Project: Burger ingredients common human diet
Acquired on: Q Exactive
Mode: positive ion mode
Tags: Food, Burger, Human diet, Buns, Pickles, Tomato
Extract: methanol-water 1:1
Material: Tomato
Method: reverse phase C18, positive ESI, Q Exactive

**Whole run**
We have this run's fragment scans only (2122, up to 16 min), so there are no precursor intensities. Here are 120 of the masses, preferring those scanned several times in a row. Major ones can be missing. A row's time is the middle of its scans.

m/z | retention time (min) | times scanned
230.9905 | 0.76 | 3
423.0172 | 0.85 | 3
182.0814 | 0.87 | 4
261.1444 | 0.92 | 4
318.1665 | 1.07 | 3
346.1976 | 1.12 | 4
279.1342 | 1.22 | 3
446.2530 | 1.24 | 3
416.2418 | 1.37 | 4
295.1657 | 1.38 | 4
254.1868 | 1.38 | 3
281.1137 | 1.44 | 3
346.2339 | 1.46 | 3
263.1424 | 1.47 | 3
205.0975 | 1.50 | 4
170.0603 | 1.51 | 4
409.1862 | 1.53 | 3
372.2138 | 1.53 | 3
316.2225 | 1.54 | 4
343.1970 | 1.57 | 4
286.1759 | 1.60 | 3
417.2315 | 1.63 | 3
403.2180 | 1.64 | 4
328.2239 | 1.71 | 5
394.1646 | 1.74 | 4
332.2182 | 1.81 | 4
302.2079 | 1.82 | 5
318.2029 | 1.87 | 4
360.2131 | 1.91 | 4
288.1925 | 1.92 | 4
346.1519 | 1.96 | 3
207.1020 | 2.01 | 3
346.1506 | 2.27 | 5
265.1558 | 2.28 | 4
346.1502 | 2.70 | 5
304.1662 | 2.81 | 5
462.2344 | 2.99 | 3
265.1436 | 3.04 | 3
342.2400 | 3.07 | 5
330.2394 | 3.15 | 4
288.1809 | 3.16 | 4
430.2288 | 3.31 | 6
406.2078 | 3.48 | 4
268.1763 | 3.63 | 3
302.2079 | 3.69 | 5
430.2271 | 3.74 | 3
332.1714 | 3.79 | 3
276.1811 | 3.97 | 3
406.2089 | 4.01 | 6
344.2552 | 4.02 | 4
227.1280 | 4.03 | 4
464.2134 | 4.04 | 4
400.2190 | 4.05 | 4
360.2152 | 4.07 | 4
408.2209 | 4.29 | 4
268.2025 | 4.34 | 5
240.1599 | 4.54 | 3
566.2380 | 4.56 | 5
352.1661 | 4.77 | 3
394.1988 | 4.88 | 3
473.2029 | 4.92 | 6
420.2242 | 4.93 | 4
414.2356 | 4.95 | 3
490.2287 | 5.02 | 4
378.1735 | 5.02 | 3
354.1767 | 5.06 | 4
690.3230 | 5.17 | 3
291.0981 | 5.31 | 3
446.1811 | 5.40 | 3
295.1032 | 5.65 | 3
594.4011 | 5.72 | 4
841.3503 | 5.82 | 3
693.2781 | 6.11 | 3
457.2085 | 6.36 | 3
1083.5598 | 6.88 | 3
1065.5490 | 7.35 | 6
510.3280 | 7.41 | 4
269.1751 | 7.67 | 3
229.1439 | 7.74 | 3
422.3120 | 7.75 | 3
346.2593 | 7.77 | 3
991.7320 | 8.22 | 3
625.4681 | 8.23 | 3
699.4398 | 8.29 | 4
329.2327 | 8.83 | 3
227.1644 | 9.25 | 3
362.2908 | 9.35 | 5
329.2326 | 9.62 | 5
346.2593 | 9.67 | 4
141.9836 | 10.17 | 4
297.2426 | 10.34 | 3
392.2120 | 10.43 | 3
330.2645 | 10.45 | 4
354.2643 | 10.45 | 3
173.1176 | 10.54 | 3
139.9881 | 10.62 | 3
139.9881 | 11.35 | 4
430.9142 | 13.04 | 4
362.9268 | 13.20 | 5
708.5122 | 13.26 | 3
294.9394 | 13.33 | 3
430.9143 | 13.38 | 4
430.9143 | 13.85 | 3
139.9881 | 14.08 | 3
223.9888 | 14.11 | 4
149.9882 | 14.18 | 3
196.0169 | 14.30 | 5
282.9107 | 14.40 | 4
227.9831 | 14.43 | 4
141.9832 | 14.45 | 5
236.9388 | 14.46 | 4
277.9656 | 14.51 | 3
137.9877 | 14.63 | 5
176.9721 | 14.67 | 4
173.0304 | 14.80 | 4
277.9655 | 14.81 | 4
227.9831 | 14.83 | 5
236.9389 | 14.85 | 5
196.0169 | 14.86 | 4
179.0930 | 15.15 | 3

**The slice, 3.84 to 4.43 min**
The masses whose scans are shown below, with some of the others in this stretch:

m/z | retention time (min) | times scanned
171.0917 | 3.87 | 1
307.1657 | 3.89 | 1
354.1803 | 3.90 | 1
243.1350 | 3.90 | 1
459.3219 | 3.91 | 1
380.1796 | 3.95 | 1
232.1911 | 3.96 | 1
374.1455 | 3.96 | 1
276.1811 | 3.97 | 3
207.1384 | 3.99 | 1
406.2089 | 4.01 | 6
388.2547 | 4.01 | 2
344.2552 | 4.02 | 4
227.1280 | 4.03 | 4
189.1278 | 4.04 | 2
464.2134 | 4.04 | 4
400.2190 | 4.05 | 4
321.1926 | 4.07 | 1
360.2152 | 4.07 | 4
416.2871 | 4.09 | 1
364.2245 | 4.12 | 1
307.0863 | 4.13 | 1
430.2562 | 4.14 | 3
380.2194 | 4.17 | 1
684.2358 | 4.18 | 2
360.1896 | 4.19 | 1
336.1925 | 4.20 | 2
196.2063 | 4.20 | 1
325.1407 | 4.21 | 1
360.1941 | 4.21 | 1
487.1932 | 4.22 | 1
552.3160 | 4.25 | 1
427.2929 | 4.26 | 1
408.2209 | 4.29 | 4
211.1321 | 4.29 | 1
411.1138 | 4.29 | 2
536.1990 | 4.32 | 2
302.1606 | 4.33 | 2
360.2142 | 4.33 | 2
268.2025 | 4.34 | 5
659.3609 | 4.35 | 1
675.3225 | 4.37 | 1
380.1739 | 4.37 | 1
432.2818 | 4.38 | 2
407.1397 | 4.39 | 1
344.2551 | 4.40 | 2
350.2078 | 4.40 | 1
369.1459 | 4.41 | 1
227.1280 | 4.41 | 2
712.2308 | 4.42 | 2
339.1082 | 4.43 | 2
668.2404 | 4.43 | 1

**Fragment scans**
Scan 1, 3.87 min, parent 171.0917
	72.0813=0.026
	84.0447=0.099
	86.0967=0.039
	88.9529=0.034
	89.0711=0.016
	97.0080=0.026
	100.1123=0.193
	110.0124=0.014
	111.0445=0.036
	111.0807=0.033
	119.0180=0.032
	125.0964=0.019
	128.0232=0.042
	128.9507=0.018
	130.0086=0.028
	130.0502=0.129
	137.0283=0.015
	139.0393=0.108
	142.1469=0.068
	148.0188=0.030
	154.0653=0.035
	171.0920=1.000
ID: Ion formula probably C11H11N2+. The call may need more than this one scan.

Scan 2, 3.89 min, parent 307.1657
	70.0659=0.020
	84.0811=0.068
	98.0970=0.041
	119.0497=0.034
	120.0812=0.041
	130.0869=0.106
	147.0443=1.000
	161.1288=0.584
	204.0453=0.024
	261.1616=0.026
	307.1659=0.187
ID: Ion C16H23N2O4+, likely [M+H]+ of C16H22N2O4; structure open. Estimated probability 0.99.
Peak formulas, by exact mass:
  m/z 84.0811 C5H10N+
  m/z 98.0970 C6H12N+
  m/z 120.0812 C8H10N+ loss of C8H13NO4
  m/z 130.0869 C6H12NO2+ loss of C10H11NO2
  m/z 147.0443 C9H7O2+ loss of C7H16N2O2
  m/z 161.1288 C7H17N2O2+ loss of C9H6O2
  m/z 307.1659 precursor

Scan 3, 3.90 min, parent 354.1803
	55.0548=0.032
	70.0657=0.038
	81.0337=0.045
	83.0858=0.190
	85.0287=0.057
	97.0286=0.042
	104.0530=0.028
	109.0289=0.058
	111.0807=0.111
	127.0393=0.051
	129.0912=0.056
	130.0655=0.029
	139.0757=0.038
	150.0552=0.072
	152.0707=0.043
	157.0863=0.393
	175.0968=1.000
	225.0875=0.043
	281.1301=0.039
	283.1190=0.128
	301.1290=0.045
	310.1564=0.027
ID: By mass alone: 157.0863 C8H13O3+, 129.0912 C7H13O2+, 127.0393 C6H7O3+, 111.0807 C7H11O+, 109.0289 C6H5O2+, 85.0287 C4H5O2+, 83.0858 C6H11+. Formula: undetermined. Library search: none.

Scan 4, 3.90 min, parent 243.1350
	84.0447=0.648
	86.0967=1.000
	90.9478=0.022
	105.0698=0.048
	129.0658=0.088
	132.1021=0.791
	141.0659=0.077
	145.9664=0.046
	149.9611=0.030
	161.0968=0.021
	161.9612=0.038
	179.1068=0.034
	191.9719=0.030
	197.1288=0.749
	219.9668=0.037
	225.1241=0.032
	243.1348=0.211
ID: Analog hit: Pyroglutamylvaline | CC(C)C(NC(=O)C1CCC(=O)N1)C(=O)O | [M+H]+ | delta +14.0157 | +CH2. So [M+H]+ of C11H18N2O4. Suggests one more CH2 (methylated form or homolog). The formula is firmer than the structure.
Peak formulas, by exact mass:
  m/z 84.0447 C4H6NO+ loss of C7H13NO3
  m/z 86.0967 C5H12N+ loss of C6H7NO4
  m/z 129.0658 C5H9N2O2+ loss of C6H10O2
  m/z 132.1021 C6H14NO2+ loss of C5H5NO2
  m/z 197.1288 C10H17N2O2+ loss of CH2O2
  m/z 225.1241 C11H17N2O3+ loss of H2O
  m/z 243.1348 precursor

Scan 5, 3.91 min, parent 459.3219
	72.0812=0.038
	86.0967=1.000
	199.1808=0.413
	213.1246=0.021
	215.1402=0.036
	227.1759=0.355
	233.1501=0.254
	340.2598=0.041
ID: Tentative formulas, best first: C27H43N2O4+, score 0.81. The first would be C27H42N2O4 as [M+H]+. Assuming C27H43N2O4+: assigned product ions: 233.1501 C10H21N2O4+, 227.1759 C12H23N2O2+, 199.1808 C11H23N2O+, 86.0967 C5H12N+. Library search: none.

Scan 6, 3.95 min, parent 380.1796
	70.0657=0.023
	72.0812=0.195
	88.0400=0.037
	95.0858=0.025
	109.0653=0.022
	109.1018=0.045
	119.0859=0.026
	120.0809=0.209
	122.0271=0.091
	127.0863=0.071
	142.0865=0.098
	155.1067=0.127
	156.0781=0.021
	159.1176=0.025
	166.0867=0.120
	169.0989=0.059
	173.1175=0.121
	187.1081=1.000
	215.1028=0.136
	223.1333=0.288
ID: By mass alone: 173.1175 C9H17O3+, 166.0867 C9H12NO2+, 155.1067 C9H15O2+, 142.0865 C7H12NO2+, 120.0809 C8H10N+, 72.0812 C4H10N+. Formula: undetermined. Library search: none.

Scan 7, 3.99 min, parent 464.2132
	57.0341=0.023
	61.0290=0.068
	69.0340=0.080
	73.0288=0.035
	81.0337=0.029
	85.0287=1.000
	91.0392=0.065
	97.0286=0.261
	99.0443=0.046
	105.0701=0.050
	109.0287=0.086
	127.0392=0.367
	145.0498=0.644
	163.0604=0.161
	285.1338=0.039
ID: Ion C20H34NO11+, likely [M+NH4]+ of C20H30O11; structure open. Estimated probability 1.00. Class: Organooxygen compounds.
Chance of each structure for C20H30O11 [M+NH4]+:
  OCC1OC(OCC2OC(OCCc3ccccc3)C(O)C(O)C2O)C(O)C(O)C1O, p=13%
  Phenethyl sophoroside, OCC1OC(OC2C(OCCc3ccccc3)OC(CO)C(O)C2O)C(O)C(O)C1O, p=7%
  other, p=80%
Peak formulas, by exact mass:
  m/z 61.0290 C2H5O2+
  m/z 69.0340 C4H5O+
  m/z 85.0287 C4H5O2+
  m/z 91.0392 C3H7O3+
  m/z 97.0286 C5H5O2+
  m/z 99.0443 C5H7O2+
  m/z 105.0701 C8H9+
  m/z 109.0287 C6H5O2+
  m/z 127.0392 C6H7O3+
  m/z 145.0498 C6H9O4+
  m/z 163.0604 C6H11O5+

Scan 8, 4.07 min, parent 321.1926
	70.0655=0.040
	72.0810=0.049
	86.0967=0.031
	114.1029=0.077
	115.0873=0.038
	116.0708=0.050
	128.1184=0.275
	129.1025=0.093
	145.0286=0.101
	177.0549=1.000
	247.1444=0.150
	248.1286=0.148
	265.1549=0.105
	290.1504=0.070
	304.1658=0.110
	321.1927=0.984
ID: Ion C16H25N4O3+, likely [M+H]+ of C16H24N4O3; structure open. Estimated probability 0.95. Class: Cinnamic acids and derivatives.
Chance of each structure for C16H24N4O3 [M+H]+:
  CN=C(N)NCCCCNC(=O)C=Cc1ccc(O)c(OC)c1 (in silico), p=20%
  other, p=80%
Peak formulas, by exact mass:
  m/z 70.0655 C4H8N+
  m/z 72.0810 C4H10N+
  m/z 114.1029 C5H12N3+
  m/z 116.0708 C5H10NO2+
  m/z 128.1184 C6H14N3+ loss of C10H11NO3
  m/z 129.1025 C6H13N2O+ loss of C10H12N2O2
  m/z 145.0286 C9H5O2+ loss of C7H20N4O
  m/z 177.0549 C10H9O3+ loss of C6H16N4
  m/z 247.1444 C14H19N2O2+ loss of C2H6N2O
  m/z 248.1286 C14H18NO3+ loss of C2H7N3
  m/z 265.1549 C14H21N2O3+ loss of C2H4N2
  m/z 290.1504 C15H20N3O3+ loss of CH5N
  m/z 304.1658 C16H22N3O3+ loss of NH3
  m/z 321.1927 precursor

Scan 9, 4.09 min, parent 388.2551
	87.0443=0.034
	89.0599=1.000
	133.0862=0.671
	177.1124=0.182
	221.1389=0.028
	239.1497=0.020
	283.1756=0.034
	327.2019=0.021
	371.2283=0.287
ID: [M+NH4]+ of C16H34O9: Octaethylene glycol, OCCOCCOCCOCCOCCOCCOCCOCCO. Estimated probability 0.91. Class: Organooxygen compounds.
Chance of each structure for C16H34O9 [M+NH4]+:
  Octaethylene glycol, OCCOCCOCCOCCOCCOCCOCCOCCO, p=91%
  other, p=9%
Peak formulas, by exact mass:
  m/z 89.0599 C4H9O2+ from *CCOCCO
  m/z 133.0862 C6H13O3+ from *CCOCCOCCO
  m/z 177.1124 C8H17O4+ from *CCOCCOCCOCCO
  m/z 371.2283 C16H35O9+ loss of NH3

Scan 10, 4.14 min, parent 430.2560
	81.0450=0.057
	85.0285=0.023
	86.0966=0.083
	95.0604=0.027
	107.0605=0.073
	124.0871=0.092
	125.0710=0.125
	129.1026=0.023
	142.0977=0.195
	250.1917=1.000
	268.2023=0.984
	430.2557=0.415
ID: Ion C20H36N3O7+, likely [M+H]+ of C20H35N3O7; structure open. Estimated probability 0.99. Class: Fatty Acyls.
Chance of each structure for C20H35N3O7 [M+H]+:
  CCCCCCCC(=O)NC(COC1OC(CO)C(O)C(O)C1O)Cc1cnc[nH]1 (in silico), p=22%
  other, p=78%
Peak formulas, by exact mass:
  m/z 81.0450 C4H5N2+
  m/z 86.0966 C5H12N+
  m/z 107.0605 C6H7N2+
  m/z 124.0871 C6H10N3+
  m/z 125.0710 C6H9N2O+
  m/z 142.0977 C6H12N3O+
  m/z 250.1917 C14H24N3O+ loss of C6H12O6
  m/z 268.2023 C14H26N3O2+ loss of C6H10O5
  m/z 430.2557 precursor

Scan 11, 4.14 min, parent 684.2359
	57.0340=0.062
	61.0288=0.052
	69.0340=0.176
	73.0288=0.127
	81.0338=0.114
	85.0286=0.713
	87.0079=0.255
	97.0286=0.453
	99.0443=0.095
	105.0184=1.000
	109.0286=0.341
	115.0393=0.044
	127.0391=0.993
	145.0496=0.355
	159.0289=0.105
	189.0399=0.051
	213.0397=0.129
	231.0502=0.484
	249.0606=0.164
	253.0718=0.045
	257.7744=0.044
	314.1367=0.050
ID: The ion is C27H42NO19+. Estimated probability 0.99.
Peak formulas, by exact mass:
  m/z 57.0340 C3H5O+
  m/z 61.0288 C2H5O2+
  m/z 69.0340 C4H5O+
  m/z 73.0288 C3H5O2+
  m/z 81.0338 C5H5O+
  m/z 85.0286 C4H5O2+
  m/z 87.0079 C3H3O3+
  m/z 97.0286 C5H5O2+
  m/z 99.0443 C5H7O2+
  m/z 105.0184 C3H5O4+
  m/z 109.0286 C6H5O2+
  m/z 115.0393 C5H7O3+
  m/z 127.0391 C6H7O3+
  m/z 145.0496 C6H9O4+
  m/z 159.0289 C6H7O5+
  m/z 189.0399 C7H9O6+
  m/z 213.0397 C9H9O6+
  m/z 231.0502 C9H11O7+
  m/z 249.0606 C9H13O8+
  m/z 253.0718 C12H13O6+

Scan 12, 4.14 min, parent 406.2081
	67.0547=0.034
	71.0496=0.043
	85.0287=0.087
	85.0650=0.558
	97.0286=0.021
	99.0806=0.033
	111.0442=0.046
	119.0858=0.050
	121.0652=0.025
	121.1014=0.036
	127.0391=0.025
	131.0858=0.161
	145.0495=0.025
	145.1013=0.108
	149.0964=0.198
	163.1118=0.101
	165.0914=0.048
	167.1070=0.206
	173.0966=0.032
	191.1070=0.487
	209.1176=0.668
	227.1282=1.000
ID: Putatively 12:4+3O fatty acyl hexoside (C18H28O9, [M+NH4]+): O=C(O)CC1CCC(=O)C1CC=CCCOC1OC(CO)C(O)C(O)C1O Regioisomers cannot be ruled out by MS2. Class: Fatty Acyls.
Peak formulas, by exact mass:
  m/z 67.0547 C5H7+
  m/z 71.0496 C4H7O+
  m/z 85.0287 C4H5O2+
  m/z 85.0650 C5H9O+
  m/z 97.0286 C5H5O2+
  m/z 99.0806 C6H11O+
  m/z 111.0442 C6H7O2+
  m/z 119.0858 C9H11+
  m/z 121.0652 C8H9O+
  m/z 121.1014 C9H13+
  m/z 131.0858 C10H11+
  m/z 145.0495 C6H9O4+
  m/z 145.1013 C11H13+
  m/z 149.0964 C10H13O+
  m/z 163.1118 C11H15O+
  m/z 165.0914 C10H13O2+
  m/z 167.1070 C10H15O2+
  m/z 173.0966 C12H13O+
  m/z 191.1070 C12H15O2+
  m/z 209.1176 C12H17O3+ loss of C6H15NO6
  m/z 227.1282 C12H19O4+ loss of C6H13NO5

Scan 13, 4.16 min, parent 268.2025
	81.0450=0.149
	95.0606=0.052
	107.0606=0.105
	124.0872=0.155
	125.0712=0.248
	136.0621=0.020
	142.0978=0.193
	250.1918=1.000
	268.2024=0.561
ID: The ion is C14H26N3O2+. Estimated probability 1.00. Class: Fatty Acyls.
Peak formulas, by exact mass:
  m/z 81.0450 C4H5N2+ loss of C10H21NO2
  m/z 95.0606 C5H7N2+ loss of C9H19NO2
  m/z 107.0606 C6H7N2+ loss of C8H19NO2
  m/z 124.0872 C6H10N3+ loss of C8H16O2
  m/z 125.0712 C6H9N2O+ loss of C8H17NO
  m/z 142.0978 C6H12N3O+ loss of C8H14O
  m/z 250.1918 C14H24N3O+ loss of H2O
  m/z 268.2024 precursor

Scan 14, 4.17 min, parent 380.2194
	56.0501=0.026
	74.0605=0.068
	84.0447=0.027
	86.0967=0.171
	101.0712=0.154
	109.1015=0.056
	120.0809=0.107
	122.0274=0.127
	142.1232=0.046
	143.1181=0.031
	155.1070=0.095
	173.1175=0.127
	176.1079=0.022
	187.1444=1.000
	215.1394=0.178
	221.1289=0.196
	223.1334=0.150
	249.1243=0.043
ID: Tentatively Thr-Ile-Phe, CCC(C)C(NC(=O)C(N)C(C)O)C(=O)NC(Cc1ccccc1)C(=O)O or a related isomer (C19H29N3O5, [M+H]+). Estimated probability 0.52. Class: Polypeptides.
Chance of each structure for C19H29N3O5 [M+H]+:
  Thr-Ile-Phe, CCC(C)C(NC(=O)C(N)C(C)O)C(=O)NC(Cc1ccccc1)C(=O)O, p=44%
  Thr-Leu-Phe, CC(C)CC(NC(=O)C(N)C(C)O)C(=O)NC(Cc1ccccc1)C(=O)O, p=7%
  other, p=49%
Peak formulas, by exact mass:
  m/z 74.0605 C3H8NO+
  m/z 86.0967 C5H12N+
  m/z 101.0712 C4H9N2O+
  m/z 109.1015 C8H13+
  m/z 120.0809 C8H10N+
  m/z 142.1232 C8H16NO+
  m/z 155.1070 C9H15O2+
  m/z 173.1175 C9H17O3+
  m/z 187.1444 C9H19N2O2+ loss of C10H11NO3
  m/z 215.1394 C10H19N2O3+ loss of C9H11NO2
  m/z 221.1289 C12H17N2O2+ loss of C7H13NO3
  m/z 223.1334 C13H19O3+ loss of C6H11N3O2
  m/z 249.1243 C13H17N2O3+ loss of C6H13NO2

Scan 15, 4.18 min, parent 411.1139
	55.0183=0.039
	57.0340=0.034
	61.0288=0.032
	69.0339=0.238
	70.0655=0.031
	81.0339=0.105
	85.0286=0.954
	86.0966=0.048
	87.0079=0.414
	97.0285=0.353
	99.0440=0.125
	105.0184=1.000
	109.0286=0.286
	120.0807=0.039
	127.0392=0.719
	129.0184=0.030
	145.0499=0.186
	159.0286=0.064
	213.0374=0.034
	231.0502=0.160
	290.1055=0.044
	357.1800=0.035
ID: Ion formula probably C15H23O13+. Estimated probability 0.80.
Peak formulas, by exact mass:
  m/z 69.0339 C4H5O+
  m/z 81.0339 C5H5O+
  m/z 85.0286 C4H5O2+
  m/z 87.0079 C3H3O3+
  m/z 97.0285 C5H5O2+
  m/z 99.0440 C5H7O2+
  m/z 105.0184 C3H5O4+
  m/z 109.0286 C6H5O2+
  m/z 127.0392 C6H7O3+
  m/z 145.0499 C6H9O4+
  m/z 159.0286 C6H7O5+
  m/z 231.0502 C9H11O7+ loss of C6H12O6

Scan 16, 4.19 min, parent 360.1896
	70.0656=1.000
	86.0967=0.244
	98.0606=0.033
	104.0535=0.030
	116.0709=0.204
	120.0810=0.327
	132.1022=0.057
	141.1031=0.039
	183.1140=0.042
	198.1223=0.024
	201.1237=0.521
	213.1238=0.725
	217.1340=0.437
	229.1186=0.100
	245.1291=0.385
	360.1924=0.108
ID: By mass alone: 132.1022 C6H14NO2+, 120.0810 C8H10N+, 116.0709 C5H10NO2+, 86.0967 C5H12N+, 70.0656 C4H8N+. Formula: undetermined. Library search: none.

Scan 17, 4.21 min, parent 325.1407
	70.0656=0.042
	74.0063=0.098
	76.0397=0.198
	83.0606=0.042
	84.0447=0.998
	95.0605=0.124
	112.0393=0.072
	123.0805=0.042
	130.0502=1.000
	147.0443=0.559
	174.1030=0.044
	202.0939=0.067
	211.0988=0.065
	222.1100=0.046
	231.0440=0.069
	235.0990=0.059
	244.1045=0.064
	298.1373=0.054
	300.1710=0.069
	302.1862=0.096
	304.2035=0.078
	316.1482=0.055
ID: Tentatively Quinoxalinedione + 2Methyl +, Cc1cc2[nH]c(=O)c(=O)n(CC(O)C(O)C(O)CO)c2cc1C (C15H20N2O6, [M+H]+). This scan alone may not settle the call. Estimated probability 0.62.
Chance of each structure for C15H20N2O6 [M+H]+:
  Quinoxalinedione + 2Methyl +, Cc1cc2[nH]c(=O)c(=O)n(CC(O)C(O)C(O)CO)c2cc1C, p=62%
  other, p=38%
Peak formulas, by exact mass:
  m/z 70.0656 C4H8N+
  m/z 76.0397 C2H6NO2+
  m/z 83.0606 C4H7N2+
  m/z 84.0447 C4H6NO+
  m/z 95.0605 C5H7N2+
  m/z 112.0393 C5H6NO2+
  m/z 123.0805 C8H11O+
  m/z 130.0502 C5H8NO3+ loss of C10H13NO3
  m/z 147.0443 C9H7O2+ loss of C6H14N2O4

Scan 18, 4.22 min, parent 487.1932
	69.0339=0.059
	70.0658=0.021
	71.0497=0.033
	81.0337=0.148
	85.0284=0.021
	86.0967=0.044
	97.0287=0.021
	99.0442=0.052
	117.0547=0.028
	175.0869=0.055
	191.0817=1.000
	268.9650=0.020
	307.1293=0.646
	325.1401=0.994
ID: The ion is C21H31N2O11+. Estimated probability 0.94.
Peak formulas, by exact mass:
  m/z 69.0339 C4H5O+
  m/z 81.0337 C5H5O+
  m/z 86.0967 C5H12N+
  m/z 99.0442 C5H7O2+
  m/z 175.0869 C10H11N2O+
  m/z 191.0817 C10H11N2O2+
  m/z 307.1293 C15H19N2O5+ loss of C6H12O6
  m/z 325.1401 C15H21N2O6+ loss of C6H10O5

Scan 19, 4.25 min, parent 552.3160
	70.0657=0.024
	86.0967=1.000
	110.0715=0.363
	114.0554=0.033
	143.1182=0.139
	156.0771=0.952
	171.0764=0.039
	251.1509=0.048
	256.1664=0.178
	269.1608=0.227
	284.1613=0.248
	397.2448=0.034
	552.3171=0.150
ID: Ion C25H42N7O7+, likely [M+H]+ of C25H41N7O7; structure open. Estimated probability 0.99. Class: Polypeptides.
Peak formulas, by exact mass:
  m/z 86.0967 C5H12N+
  m/z 110.0715 C5H8N3+
  m/z 143.1182 C7H15N2O+
  m/z 156.0771 C6H10N3O2+
  m/z 251.1509 C12H19N4O2+
  m/z 256.1664 C12H22N3O3+
  m/z 284.1613 C13H22N3O4+
  m/z 552.3171 precursor

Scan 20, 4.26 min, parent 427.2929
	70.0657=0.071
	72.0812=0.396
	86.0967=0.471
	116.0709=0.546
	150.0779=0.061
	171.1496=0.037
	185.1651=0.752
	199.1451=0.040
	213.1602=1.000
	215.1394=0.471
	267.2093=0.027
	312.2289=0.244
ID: Ion C21H39N4O5+, likely [M+H]+ of C21H38N4O5; structure open. Estimated probability 0.97.
Chance of each structure for C21H38N4O5 [M+H]+:
  CC(C)CC(N)C(=O)NC(C(=O)NC(C(=O)N1CCCC1C(=O)O)C(C)C)C(C)C (in silico), p=5%
  CCC(C)C(N)C(=O)NC(C(=O)NC(C(=O)N1CCCC1C(=O)O)C(C)C)C(C)C (in silico), p=5%
  other, p=90%
Peak formulas, by exact mass:
  m/z 70.0657 C4H8N+
  m/z 72.0812 C4H10N+
  m/z 86.0967 C5H12N+
  m/z 116.0709 C5H10NO2+
  m/z 185.1651 C10H21N2O+
  m/z 199.1451 C10H19N2O2+
  m/z 213.1602 C11H21N2O2+
  m/z 215.1394 C10H19N2O3+
  m/z 312.2289 C16H30N3O3+ loss of C5H9NO2

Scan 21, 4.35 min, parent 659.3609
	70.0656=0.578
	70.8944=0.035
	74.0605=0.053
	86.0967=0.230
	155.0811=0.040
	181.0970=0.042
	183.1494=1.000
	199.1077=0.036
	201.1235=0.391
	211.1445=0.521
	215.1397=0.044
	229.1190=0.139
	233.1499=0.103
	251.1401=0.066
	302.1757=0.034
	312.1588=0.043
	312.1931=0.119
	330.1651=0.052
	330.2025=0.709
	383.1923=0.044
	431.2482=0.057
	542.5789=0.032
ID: Ion formula probably C29H51N6O11+. The call may need more than this one scan. Estimated probability 0.62.
Peak formulas, by exact mass:
  m/z 70.0656 C4H8N+
  m/z 74.0605 C3H8NO+
  m/z 86.0967 C5H12N+
  m/z 181.0970 C9H13N2O2+
  m/z 183.1494 C10H19N2O+
  m/z 201.1235 C9H17N2O3+
  m/z 211.1445 C11H19N2O2+
  m/z 215.1397 C10H19N2O3+
  m/z 229.1190 C10H17N2O4+
  m/z 233.1499 C10H21N2O4+
  m/z 251.1401 C13H19N2O3+
  m/z 312.1931 C15H26N3O4+
  m/z 330.2025 C15H28N3O5+

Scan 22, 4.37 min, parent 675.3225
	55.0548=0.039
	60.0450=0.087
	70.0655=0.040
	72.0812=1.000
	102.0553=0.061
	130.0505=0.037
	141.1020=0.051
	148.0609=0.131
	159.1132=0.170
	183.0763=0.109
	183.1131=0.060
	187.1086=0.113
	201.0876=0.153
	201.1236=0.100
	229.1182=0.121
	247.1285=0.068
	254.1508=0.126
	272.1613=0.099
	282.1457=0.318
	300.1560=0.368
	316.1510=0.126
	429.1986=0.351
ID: Ion C28H47N6O13+, likely [M+H]+ of C28H46N6O13; structure open. Estimated probability 0.92.
Chance of each structure for C28H46N6O13 [M+H]+:
  CC(=O)NC(C)C(=O)NC(CO)C(=O)NC(C(=O)NC(CCC(=O)O)C(=O)NC(C(=O)NC(CCC(=O)O)C(=O)O)C(C)C)C(C)C (in silico), p=15%
  other, p=85%
Peak formulas, by exact mass:
  m/z 60.0450 C2H6NO+
  m/z 72.0812 C4H10N+
  m/z 102.0553 C4H8NO2+
  m/z 141.1020 C7H13N2O+
  m/z 148.0609 C5H10NO4+
  m/z 159.1132 C7H15N2O2+
  m/z 183.0763 C8H11N2O3+
  m/z 183.1131 C9H15N2O2+
  m/z 187.1086 C8H15N2O3+
  m/z 201.0876 C8H13N2O4+
  m/z 201.1236 C9H17N2O3+
  m/z 229.1182 C10H17N2O4+
  m/z 247.1285 C10H19N2O5+
  m/z 254.1508 C12H20N3O3+
  m/z 272.1613 C12H22N3O4+
  m/z 282.1457 C13H20N3O4+
  m/z 300.1560 C13H22N3O5+
  m/z 316.1510 C13H22N3O6+

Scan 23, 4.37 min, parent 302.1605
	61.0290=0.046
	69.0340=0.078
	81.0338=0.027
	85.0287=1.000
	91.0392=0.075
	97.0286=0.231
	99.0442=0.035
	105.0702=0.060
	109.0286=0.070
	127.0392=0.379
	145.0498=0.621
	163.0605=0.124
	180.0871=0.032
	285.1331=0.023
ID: Putatively Phenylethyl 2-Glucoside (C14H20O6, [M+NH4]+): OCC1OC(OCCc2ccccc2)C(O)C(O)C1O Regioisomers cannot be ruled out by MS2. Compound class: Organic oxygen compounds / Organooxygen compounds.
Peak formulas, by exact mass:
  m/z 61.0290 C2H5O2+
  m/z 69.0340 C4H5O+
  m/z 81.0338 C5H5O+
  m/z 85.0287 C4H5O2+
  m/z 91.0392 C3H7O3+
  m/z 97.0286 C5H5O2+
  m/z 99.0442 C5H7O2+
  m/z 105.0702 C8H9+ loss of C6H15NO6
  m/z 109.0286 C6H5O2+ loss of C8H19NO4
  m/z 127.0392 C6H7O3+ loss of C8H17NO3
  m/z 145.0498 C6H9O4+ loss of C8H15NO2
  m/z 163.0605 C6H11O5+ loss of C8H13NO
  m/z 180.0871 C6H14NO5+ loss of C8H10O
  m/z 285.1331 C14H21O6+ loss of NH3

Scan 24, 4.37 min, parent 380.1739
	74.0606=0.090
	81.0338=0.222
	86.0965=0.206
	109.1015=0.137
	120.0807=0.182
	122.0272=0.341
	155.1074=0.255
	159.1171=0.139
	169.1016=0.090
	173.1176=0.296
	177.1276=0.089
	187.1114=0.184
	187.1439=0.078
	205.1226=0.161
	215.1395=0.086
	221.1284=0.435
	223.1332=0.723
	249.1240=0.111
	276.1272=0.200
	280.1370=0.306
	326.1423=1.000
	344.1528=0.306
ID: Losses from the precursor: 2 H2O to 344.1528, 3 H2O to 326.1423. By mass alone: 173.1176 C9H17O3+, 169.1016 C13H13+, 159.1171 C12H15+, 155.1074 C9H15O2+, 120.0807 C8H10N+, 109.1015 C8H13+, 86.0965 C5H12N+, 81.0338 C5H5O+, 74.0606 C3H8NO+. Tentative formulas, best first: C19H27ClN3O3+, score 0.11. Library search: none.

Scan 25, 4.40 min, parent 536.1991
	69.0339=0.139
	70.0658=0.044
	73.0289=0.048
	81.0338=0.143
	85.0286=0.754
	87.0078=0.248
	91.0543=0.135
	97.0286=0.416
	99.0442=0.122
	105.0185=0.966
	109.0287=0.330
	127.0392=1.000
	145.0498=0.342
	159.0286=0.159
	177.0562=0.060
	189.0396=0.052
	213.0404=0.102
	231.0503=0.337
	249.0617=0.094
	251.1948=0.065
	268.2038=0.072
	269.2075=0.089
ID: Ion C22H34NO14+, likely [M+NH4]+ of C22H30O14; structure open. Estimated probability 0.98. Class: Organooxygen compounds.
Peak formulas, by exact mass:
  m/z 69.0339 C4H5O+
  m/z 73.0289 C3H5O2+
  m/z 81.0338 C5H5O+
  m/z 85.0286 C4H5O2+
  m/z 87.0078 C3H3O3+
  m/z 91.0543 C7H7+
  m/z 97.0286 C5H5O2+
  m/z 99.0442 C5H7O2+
  m/z 105.0185 C3H5O4+
  m/z 109.0287 C6H5O2+
  m/z 127.0392 C6H7O3+
  m/z 145.0498 C6H9O4+
  m/z 159.0286 C6H7O5+
  m/z 189.0396 C7H9O6+
  m/z 213.0404 C9H9O6+
  m/z 231.0503 C9H11O7+
  m/z 249.0617 C9H13O8+

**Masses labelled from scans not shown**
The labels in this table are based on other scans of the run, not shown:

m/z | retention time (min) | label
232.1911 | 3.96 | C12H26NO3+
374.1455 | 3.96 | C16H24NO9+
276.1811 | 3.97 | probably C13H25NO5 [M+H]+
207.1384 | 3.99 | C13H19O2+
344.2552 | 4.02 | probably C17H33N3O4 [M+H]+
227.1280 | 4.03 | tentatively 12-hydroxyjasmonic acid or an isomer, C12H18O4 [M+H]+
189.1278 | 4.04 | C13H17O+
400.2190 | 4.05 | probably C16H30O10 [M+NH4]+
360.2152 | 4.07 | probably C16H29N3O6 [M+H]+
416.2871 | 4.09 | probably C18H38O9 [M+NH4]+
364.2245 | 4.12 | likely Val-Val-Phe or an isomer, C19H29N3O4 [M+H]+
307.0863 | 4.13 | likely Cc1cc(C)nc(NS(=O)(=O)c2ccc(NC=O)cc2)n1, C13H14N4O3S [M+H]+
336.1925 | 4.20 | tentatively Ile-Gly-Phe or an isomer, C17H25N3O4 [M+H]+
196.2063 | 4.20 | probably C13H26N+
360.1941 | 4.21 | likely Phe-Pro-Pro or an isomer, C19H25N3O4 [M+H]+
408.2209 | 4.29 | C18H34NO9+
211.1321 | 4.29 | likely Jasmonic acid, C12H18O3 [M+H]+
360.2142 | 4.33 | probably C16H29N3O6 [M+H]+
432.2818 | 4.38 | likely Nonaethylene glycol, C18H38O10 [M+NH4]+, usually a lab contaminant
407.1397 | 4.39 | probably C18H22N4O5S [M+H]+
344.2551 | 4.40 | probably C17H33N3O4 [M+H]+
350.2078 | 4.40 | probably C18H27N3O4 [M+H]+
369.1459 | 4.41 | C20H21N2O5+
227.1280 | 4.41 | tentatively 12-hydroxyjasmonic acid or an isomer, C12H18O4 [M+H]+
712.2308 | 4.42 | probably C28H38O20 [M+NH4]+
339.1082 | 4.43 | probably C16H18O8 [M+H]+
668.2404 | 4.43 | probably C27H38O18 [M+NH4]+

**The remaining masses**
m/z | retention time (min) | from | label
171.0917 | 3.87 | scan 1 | tentatively C11H11N2+
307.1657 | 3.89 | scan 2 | probably C16H22N2O4 [M+H]+
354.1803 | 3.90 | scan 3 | unknown
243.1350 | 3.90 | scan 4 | probably C11H18N2O4 [M+H]+
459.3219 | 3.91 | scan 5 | unknown
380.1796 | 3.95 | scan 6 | unknown
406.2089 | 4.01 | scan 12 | putatively 12:4+3O fatty acyl hexoside or an isomer, C18H28O9 [M+NH4]+
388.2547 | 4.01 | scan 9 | Octaethylene glycol, C16H34O9 [M+NH4]+, usually a lab contaminant
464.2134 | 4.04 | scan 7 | probably C20H30O11 [M+NH4]+
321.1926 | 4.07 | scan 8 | probably C16H24N4O3 [M+H]+
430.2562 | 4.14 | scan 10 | probably C20H35N3O7 [M+H]+
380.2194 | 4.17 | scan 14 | tentatively Thr-Ile-Phe or an isomer, C19H29N3O5 [M+H]+
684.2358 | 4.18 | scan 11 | C27H42NO19+
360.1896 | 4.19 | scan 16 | unknown
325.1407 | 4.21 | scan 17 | tentatively Quinoxalinedione + 2Methyl +, C15H20N2O6 [M+H]+
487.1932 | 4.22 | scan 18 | C21H31N2O11+
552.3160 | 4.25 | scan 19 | probably C25H41N7O7 [M+H]+
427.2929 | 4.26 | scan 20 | probably C21H38N4O5 [M+H]+
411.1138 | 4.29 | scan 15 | tentatively C15H23O13+
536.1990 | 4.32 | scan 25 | probably C22H30O14 [M+NH4]+
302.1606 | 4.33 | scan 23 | putatively Phenylethyl 2-Glucoside or an isomer, C14H20O6 [M+NH4]+
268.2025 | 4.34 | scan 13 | C14H26N3O2+
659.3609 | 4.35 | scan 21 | tentatively C29H51N6O11+
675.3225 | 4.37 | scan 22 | probably C28H46N6O13 [M+H]+
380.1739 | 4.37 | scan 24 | unknown